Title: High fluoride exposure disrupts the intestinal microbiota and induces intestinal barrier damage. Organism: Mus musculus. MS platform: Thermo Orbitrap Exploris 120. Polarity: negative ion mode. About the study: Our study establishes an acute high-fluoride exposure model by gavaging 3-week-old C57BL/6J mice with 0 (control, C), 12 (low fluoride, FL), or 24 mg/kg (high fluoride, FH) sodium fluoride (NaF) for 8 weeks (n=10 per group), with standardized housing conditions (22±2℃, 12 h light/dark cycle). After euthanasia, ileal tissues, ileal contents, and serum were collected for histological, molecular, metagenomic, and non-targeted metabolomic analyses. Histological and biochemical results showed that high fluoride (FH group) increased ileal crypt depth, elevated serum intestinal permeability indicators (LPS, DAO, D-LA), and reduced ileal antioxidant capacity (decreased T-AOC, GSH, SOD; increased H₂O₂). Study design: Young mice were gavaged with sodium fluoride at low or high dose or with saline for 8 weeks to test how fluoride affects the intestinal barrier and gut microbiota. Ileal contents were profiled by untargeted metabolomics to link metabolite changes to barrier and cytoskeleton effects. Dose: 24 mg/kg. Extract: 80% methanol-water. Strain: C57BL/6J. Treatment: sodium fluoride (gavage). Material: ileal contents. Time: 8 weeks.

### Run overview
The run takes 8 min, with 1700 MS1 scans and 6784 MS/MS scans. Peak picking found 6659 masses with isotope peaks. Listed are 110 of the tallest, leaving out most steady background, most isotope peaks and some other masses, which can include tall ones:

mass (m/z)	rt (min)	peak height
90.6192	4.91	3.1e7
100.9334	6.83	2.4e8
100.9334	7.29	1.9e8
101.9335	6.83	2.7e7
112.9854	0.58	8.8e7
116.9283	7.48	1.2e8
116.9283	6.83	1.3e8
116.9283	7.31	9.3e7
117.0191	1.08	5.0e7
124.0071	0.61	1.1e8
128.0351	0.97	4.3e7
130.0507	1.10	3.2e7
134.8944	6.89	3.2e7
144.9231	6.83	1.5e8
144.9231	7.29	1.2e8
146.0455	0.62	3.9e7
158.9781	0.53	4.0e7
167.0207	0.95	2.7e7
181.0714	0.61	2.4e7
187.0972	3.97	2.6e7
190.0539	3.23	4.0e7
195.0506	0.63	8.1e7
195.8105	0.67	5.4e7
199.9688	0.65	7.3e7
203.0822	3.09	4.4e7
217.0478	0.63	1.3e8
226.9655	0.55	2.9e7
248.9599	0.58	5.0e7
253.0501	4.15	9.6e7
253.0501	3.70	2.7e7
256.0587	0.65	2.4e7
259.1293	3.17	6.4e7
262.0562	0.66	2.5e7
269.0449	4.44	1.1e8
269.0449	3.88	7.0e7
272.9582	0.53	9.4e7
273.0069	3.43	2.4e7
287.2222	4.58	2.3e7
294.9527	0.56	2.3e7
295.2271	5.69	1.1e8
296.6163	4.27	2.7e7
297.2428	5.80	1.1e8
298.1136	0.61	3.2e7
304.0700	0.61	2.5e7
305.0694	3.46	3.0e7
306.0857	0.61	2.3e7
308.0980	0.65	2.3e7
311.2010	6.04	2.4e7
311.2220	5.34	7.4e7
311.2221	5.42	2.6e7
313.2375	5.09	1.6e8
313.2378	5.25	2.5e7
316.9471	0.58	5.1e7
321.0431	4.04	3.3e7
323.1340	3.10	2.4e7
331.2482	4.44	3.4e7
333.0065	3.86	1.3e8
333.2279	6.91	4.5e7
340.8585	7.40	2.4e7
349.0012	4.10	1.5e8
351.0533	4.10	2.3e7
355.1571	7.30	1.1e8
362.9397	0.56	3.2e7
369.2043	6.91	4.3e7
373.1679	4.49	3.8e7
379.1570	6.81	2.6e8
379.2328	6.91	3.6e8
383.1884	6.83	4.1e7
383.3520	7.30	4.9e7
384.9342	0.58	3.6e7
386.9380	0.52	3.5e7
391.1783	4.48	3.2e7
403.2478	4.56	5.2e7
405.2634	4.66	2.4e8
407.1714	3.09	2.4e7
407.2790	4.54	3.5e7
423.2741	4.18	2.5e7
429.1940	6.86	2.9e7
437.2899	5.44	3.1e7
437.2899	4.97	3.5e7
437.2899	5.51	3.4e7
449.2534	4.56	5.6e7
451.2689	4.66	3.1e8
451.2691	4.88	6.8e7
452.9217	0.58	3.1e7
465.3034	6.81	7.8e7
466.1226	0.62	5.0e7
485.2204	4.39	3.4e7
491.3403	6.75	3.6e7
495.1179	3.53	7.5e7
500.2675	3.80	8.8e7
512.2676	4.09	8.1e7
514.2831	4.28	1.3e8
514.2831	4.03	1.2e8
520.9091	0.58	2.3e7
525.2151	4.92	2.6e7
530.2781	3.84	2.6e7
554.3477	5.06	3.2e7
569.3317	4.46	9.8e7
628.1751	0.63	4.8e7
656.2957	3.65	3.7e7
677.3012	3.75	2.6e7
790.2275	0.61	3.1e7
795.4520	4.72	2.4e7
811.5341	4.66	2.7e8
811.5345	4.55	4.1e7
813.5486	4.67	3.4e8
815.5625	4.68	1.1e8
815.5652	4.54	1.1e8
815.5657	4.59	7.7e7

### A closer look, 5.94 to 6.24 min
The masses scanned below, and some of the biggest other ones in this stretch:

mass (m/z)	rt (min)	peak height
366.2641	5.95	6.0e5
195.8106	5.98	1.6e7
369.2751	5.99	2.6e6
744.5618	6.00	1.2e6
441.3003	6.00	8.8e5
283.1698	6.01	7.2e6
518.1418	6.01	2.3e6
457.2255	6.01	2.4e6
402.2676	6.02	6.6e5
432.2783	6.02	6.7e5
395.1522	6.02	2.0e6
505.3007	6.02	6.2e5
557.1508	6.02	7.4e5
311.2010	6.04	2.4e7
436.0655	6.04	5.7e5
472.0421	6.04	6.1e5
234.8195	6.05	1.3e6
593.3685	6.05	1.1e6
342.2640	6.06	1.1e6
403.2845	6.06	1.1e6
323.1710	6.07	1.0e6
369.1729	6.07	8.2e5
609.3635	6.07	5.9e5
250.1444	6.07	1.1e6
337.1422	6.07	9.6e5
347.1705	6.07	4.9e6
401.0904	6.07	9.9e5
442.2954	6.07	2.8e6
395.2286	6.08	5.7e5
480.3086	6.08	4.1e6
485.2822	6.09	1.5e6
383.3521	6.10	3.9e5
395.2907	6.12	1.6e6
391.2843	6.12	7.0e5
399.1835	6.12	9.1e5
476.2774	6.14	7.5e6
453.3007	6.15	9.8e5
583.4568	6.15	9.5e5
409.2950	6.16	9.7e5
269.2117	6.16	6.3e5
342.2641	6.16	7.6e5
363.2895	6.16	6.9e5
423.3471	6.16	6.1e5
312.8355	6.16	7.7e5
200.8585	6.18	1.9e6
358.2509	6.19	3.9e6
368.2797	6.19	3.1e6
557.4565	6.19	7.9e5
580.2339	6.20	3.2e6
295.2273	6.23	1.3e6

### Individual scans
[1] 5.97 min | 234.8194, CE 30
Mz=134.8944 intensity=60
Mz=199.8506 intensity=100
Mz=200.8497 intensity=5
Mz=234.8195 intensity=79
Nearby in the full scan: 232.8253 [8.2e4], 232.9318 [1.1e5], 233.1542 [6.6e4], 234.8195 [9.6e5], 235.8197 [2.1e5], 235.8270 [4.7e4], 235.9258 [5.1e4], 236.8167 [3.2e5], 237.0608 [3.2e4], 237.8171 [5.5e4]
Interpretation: Likely inorganic or metal-containing ion.

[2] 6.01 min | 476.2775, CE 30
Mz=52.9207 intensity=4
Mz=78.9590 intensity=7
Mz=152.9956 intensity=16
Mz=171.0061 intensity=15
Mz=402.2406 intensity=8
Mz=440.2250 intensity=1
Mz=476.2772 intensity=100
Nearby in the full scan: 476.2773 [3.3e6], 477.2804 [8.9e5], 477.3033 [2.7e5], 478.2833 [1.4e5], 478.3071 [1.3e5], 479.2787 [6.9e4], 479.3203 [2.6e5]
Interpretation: The ion is C23H43NO7P-. Class: Glycerophospholipids.
Fragment ions: 78.9590 O3P-; 152.9956 C3H6O5P-; 171.0061 C3H8O6P-; 402.2406 C20H37NO5P-; 476.2772 C23H43NO7P- (precursor)

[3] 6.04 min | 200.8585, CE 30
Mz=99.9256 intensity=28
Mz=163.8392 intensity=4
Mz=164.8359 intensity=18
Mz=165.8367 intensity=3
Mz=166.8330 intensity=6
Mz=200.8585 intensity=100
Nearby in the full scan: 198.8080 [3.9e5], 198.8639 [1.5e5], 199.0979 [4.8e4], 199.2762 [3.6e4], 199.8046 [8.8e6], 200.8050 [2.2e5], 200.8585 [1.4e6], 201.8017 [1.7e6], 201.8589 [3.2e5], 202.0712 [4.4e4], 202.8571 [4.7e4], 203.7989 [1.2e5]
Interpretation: Likely inorganic or metal-containing ion.

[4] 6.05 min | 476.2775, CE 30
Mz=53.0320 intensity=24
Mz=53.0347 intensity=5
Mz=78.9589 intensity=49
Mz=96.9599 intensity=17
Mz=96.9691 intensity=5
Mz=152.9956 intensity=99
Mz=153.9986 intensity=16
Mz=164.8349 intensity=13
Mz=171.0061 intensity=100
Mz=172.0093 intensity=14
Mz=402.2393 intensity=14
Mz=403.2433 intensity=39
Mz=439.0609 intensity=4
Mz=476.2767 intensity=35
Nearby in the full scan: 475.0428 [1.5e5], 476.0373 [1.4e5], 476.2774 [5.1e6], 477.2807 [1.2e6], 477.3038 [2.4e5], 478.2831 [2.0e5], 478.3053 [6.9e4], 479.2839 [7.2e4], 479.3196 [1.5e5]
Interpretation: The ion is C23H43NO7P-. Class: Glycerophospholipids.
Fragment ions: 78.9589 O3P-; 96.9691 H2O4P-; 152.9956 C3H6O5P-; 171.0061 C3H8O6P-; 476.2767 C23H43NO7P- (precursor)

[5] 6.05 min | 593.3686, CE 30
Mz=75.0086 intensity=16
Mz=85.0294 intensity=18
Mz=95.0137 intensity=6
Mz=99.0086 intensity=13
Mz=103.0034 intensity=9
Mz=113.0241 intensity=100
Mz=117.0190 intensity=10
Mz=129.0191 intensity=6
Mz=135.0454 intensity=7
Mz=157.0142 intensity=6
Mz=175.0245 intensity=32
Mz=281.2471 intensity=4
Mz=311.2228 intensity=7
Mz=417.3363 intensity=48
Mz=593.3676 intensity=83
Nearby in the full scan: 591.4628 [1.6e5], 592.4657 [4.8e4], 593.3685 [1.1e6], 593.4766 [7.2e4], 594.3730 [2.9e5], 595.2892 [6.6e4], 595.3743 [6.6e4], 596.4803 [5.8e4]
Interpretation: The ion is C33H53O9-.
Fragment ions: 75.0086 C2H3O3-; 85.0294 C4H5O2-; 95.0137 C5H3O2-; 99.0086 C4H3O3-; 103.0034 C3H3O4-; 113.0241 C5H5O3-; 117.0190 C4H5O4-; 129.0191 C5H5O4-; 135.0454 C8H7O2-; 157.0142 C6H5O5-; 175.0245 C6H7O6-; 281.2471 C18H33O2-; 311.2228 C18H31O4-; 417.3363 C27H45O3-; 593.3676 C33H53O9- (precursor)

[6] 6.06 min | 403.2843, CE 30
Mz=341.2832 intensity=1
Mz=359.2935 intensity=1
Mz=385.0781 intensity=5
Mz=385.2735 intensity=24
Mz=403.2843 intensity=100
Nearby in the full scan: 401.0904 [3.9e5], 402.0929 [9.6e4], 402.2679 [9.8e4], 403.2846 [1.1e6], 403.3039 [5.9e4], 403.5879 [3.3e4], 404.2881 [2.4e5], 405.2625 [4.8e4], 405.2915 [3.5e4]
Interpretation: Ion C25H39O4-, likely [M-H]- of C25H40O4; structure open.
Fragment ions: 385.2735 C25H37O3-; 403.2843 C25H39O4- (precursor)

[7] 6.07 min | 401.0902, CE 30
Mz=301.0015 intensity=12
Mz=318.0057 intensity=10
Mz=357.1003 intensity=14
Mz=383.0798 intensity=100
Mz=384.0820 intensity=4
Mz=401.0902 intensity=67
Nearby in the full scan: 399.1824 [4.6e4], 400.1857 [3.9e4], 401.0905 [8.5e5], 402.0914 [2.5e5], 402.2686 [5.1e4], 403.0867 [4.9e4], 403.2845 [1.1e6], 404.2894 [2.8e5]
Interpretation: Losses from the precursor: H2O to 383.0798, CO2 to 357.1003. Ranked ion formulas (unconfirmed): C17H21O9S- 0.56; C20H18ClN2O5- 0.14. The first would be C17H22O9S as [M-H]-. Under C17H21O9S-: fragments: 383.0798 C17H19O8S-, 357.1003 C16H21O7S-, 301.0015 C11H9O8S-.

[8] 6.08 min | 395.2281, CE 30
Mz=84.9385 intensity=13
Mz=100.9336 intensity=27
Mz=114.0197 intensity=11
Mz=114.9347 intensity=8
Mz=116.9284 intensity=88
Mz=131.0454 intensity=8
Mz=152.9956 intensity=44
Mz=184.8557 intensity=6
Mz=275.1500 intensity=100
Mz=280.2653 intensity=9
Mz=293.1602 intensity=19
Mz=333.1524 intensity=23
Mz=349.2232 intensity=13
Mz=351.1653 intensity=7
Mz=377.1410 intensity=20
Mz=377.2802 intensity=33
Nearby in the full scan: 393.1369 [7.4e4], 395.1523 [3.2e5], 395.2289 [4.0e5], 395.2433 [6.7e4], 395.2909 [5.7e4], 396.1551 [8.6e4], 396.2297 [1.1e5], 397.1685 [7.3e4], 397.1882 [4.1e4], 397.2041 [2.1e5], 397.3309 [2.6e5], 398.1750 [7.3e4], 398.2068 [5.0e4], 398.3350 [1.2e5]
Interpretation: Small ions: 114.0197 C4H4NO3-. The spectrum may be mixed.

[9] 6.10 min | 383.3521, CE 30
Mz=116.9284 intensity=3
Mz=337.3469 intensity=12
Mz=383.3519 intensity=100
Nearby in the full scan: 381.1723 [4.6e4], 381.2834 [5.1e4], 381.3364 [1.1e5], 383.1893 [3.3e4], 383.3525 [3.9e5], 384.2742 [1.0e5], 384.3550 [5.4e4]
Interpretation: The ion is C24H47O3-. This scan alone may not settle the call.
Fragment ions: 337.3469 C23H45O-; 383.3519 C24H47O3- (precursor)

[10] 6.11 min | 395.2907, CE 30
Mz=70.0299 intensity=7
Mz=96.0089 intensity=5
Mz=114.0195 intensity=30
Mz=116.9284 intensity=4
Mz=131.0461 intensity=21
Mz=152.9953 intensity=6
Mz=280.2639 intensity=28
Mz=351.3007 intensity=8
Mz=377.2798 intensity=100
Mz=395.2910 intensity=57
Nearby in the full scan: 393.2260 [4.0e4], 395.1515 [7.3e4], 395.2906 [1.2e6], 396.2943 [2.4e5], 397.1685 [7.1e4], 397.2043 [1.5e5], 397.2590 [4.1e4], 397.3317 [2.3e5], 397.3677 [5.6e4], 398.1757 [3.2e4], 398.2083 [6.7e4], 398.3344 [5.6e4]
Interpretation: The ion is C22H39N2O4-. Class: Carboxylic acids and derivatives.
Fragment ions: 70.0299 C3H4NO-; 96.0089 C4H2NO2-; 114.0195 C4H4NO3-; 131.0461 C4H7N2O3-; 280.2639 C18H34NO-; 351.3007 C21H39N2O2-; 377.2798 C22H37N2O3-; 395.2910 C22H39N2O4- (precursor)

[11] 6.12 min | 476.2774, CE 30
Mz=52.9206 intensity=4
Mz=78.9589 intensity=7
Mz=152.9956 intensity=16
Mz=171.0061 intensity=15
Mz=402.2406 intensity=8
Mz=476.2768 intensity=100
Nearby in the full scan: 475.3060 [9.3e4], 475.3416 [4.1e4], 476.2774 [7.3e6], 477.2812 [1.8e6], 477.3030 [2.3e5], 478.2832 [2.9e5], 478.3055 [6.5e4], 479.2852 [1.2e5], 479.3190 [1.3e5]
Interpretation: The ion is C23H43NO7P-. Class: Glycerophospholipids.
Fragment ions: 78.9589 O3P-; 152.9956 C3H6O5P-; 171.0061 C3H8O6P-; 402.2406 C20H37NO5P-; 476.2768 C23H43NO7P- (precursor)

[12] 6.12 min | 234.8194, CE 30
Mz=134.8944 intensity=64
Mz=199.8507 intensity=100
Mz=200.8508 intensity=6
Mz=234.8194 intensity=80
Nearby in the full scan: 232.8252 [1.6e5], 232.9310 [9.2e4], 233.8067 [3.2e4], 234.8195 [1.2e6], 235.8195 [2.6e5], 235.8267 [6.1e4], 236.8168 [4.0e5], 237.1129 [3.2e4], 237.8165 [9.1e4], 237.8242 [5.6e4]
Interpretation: Likely inorganic or metal-containing ion.

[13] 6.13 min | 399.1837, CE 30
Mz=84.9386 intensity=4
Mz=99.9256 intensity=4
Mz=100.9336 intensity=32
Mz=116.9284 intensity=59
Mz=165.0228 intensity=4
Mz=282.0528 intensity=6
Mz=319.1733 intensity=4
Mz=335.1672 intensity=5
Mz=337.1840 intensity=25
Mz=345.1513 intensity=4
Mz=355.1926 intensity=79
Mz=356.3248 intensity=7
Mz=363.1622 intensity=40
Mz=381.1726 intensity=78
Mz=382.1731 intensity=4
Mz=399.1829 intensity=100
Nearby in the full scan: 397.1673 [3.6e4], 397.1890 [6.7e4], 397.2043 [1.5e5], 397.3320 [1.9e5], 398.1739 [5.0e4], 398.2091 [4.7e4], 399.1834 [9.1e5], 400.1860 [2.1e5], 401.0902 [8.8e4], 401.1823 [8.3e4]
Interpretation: Losses from the precursor: H2O to 381.1726, 2 H2O to 363.1622.

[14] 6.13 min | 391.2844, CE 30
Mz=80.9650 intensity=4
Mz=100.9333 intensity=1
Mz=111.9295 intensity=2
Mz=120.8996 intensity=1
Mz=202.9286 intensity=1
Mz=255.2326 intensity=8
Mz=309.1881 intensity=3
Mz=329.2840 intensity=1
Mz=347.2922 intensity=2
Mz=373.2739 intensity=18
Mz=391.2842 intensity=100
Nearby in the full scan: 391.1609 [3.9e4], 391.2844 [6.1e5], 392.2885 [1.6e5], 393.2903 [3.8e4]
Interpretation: The ion is C24H39O4-. This ion alone may not settle the call.
Fragment ions: 255.2326 C16H31O2-; 329.2840 C23H37O-; 373.2739 C24H37O3-; 391.2842 C24H39O4- (precursor)

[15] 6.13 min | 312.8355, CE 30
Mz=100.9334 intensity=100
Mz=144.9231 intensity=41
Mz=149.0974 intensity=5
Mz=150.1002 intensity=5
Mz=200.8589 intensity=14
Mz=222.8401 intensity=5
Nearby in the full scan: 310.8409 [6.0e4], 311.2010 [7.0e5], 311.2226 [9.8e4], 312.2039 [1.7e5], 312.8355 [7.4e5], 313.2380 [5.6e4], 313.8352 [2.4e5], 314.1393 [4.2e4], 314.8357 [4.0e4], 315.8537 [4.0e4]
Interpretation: Likely inorganic or metal-containing ion.

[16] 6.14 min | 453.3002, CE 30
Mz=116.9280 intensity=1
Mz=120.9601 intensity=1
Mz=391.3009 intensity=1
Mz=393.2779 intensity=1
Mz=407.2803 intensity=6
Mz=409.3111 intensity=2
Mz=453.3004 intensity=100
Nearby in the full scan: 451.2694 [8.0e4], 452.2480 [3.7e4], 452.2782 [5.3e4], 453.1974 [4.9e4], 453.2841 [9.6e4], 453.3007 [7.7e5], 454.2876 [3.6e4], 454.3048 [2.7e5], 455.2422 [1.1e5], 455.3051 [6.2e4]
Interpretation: Tentative composition C29H41O4-.

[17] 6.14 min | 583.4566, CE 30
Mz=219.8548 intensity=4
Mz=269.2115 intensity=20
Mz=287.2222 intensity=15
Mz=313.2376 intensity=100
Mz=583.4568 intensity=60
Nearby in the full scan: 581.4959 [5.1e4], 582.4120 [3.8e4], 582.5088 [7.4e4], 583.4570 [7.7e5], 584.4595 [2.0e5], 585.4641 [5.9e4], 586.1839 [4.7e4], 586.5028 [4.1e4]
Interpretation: The ion is C34H63O7-.
Fragment ions: 269.2115 C16H29O3-; 287.2222 C16H31O4-; 313.2376 C18H33O4-; 583.4568 C34H63O7- (precursor)

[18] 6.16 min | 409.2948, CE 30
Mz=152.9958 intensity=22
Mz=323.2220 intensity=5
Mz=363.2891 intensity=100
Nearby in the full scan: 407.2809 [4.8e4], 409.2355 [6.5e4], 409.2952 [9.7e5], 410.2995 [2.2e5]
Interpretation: The ion is C24H41O5-.
Fragment ions: 323.2220 C19H31O4-; 363.2891 C23H39O3-

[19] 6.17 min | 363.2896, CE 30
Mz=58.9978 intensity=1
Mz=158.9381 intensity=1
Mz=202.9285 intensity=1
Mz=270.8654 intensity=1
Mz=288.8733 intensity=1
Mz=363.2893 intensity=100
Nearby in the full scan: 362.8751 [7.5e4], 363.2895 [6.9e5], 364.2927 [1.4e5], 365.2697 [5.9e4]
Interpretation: Appears at about the same time as scan 18, whose fragments include this mass, so it may be a piece broken off in the ion source. Without that clue: Tentative composition C23H39O3-.

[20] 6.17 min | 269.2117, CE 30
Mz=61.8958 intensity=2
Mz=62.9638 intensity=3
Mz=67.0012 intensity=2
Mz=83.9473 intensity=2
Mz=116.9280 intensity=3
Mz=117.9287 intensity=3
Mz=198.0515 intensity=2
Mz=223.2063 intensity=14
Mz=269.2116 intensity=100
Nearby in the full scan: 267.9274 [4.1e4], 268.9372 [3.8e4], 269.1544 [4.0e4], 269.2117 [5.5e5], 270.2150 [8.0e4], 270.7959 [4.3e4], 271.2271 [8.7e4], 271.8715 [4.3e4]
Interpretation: Comes out with scan 17, whose fragments include this mass, so it may be a piece broken off in the ion source. From this scan alone: The ion is C16H29O3-.

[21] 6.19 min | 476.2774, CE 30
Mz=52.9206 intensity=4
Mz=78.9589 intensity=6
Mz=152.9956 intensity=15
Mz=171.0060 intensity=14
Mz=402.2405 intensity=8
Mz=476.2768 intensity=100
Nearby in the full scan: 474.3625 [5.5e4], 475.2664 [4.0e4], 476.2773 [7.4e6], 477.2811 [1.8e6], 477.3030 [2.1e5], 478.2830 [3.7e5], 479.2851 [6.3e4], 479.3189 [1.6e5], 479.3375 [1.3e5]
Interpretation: The ion is C23H43NO7P-. Class: Glycerophospholipids.
Fragment ions: 78.9589 O3P-; 152.9956 C3H6O5P-; 171.0060 C3H8O6P-; 402.2405 C20H37NO5P-; 476.2768 C23H43NO7P- (precursor)

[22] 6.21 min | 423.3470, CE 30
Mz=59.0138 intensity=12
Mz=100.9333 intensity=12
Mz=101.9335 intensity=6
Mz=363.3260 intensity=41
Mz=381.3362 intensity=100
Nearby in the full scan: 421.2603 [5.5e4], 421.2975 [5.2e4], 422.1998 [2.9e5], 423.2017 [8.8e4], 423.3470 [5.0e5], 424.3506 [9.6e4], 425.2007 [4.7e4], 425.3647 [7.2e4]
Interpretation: The ion is C26H47O4-. Class: Fatty Acyls.
Fragment ions: 59.0138 C2H3O2-; 363.3260 C24H43O2-; 381.3362 C24H45O3-

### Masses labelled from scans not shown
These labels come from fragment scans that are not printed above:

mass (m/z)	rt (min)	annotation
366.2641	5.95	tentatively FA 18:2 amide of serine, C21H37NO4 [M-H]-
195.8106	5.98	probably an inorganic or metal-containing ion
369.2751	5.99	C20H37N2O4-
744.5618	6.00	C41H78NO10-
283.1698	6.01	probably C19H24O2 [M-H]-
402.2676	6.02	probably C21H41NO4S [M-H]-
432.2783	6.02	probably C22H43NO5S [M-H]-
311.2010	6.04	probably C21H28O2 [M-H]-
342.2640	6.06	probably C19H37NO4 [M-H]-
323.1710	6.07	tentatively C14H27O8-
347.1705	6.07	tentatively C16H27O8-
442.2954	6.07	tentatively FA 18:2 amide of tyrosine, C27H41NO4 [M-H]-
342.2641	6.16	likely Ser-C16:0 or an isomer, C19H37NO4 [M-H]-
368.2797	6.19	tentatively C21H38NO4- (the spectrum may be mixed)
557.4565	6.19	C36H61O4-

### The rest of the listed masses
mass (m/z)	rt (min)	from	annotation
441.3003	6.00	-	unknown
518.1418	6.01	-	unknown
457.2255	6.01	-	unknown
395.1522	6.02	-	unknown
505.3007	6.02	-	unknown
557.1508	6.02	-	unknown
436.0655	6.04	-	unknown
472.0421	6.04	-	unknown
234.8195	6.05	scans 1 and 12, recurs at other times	probably an inorganic or metal-containing ion (perhaps background, or a peak's tail)
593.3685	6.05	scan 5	C33H53O9-
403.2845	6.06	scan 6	probably C25H40O4 [M-H]-
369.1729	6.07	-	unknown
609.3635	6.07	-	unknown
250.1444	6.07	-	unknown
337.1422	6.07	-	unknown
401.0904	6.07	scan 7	unknown
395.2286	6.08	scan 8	unknown
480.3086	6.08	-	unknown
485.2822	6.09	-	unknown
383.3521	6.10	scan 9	probably C24H47O3-
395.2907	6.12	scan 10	C22H39N2O4-
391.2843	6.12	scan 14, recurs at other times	probably C24H39O4- (perhaps background, or a peak's tail)
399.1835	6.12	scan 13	unknown
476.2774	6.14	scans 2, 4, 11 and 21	C23H43NO7P-
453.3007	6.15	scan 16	tentatively C29H41O4-
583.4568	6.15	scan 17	C34H63O7-
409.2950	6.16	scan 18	C24H41O5-
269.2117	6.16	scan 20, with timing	C16H29O3-, probably an in-source fragment of the molecule that gives 583.4568 (C34H63O7-)
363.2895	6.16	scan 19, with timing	C23H39O3-, probably an in-source fragment of the molecule that gives 409.2950 (C24H41O5-)
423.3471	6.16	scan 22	C26H47O4-
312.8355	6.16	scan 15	probably an inorganic or metal-containing ion
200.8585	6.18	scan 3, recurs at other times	probably an inorganic or metal-containing ion (perhaps background, or a peak's tail)
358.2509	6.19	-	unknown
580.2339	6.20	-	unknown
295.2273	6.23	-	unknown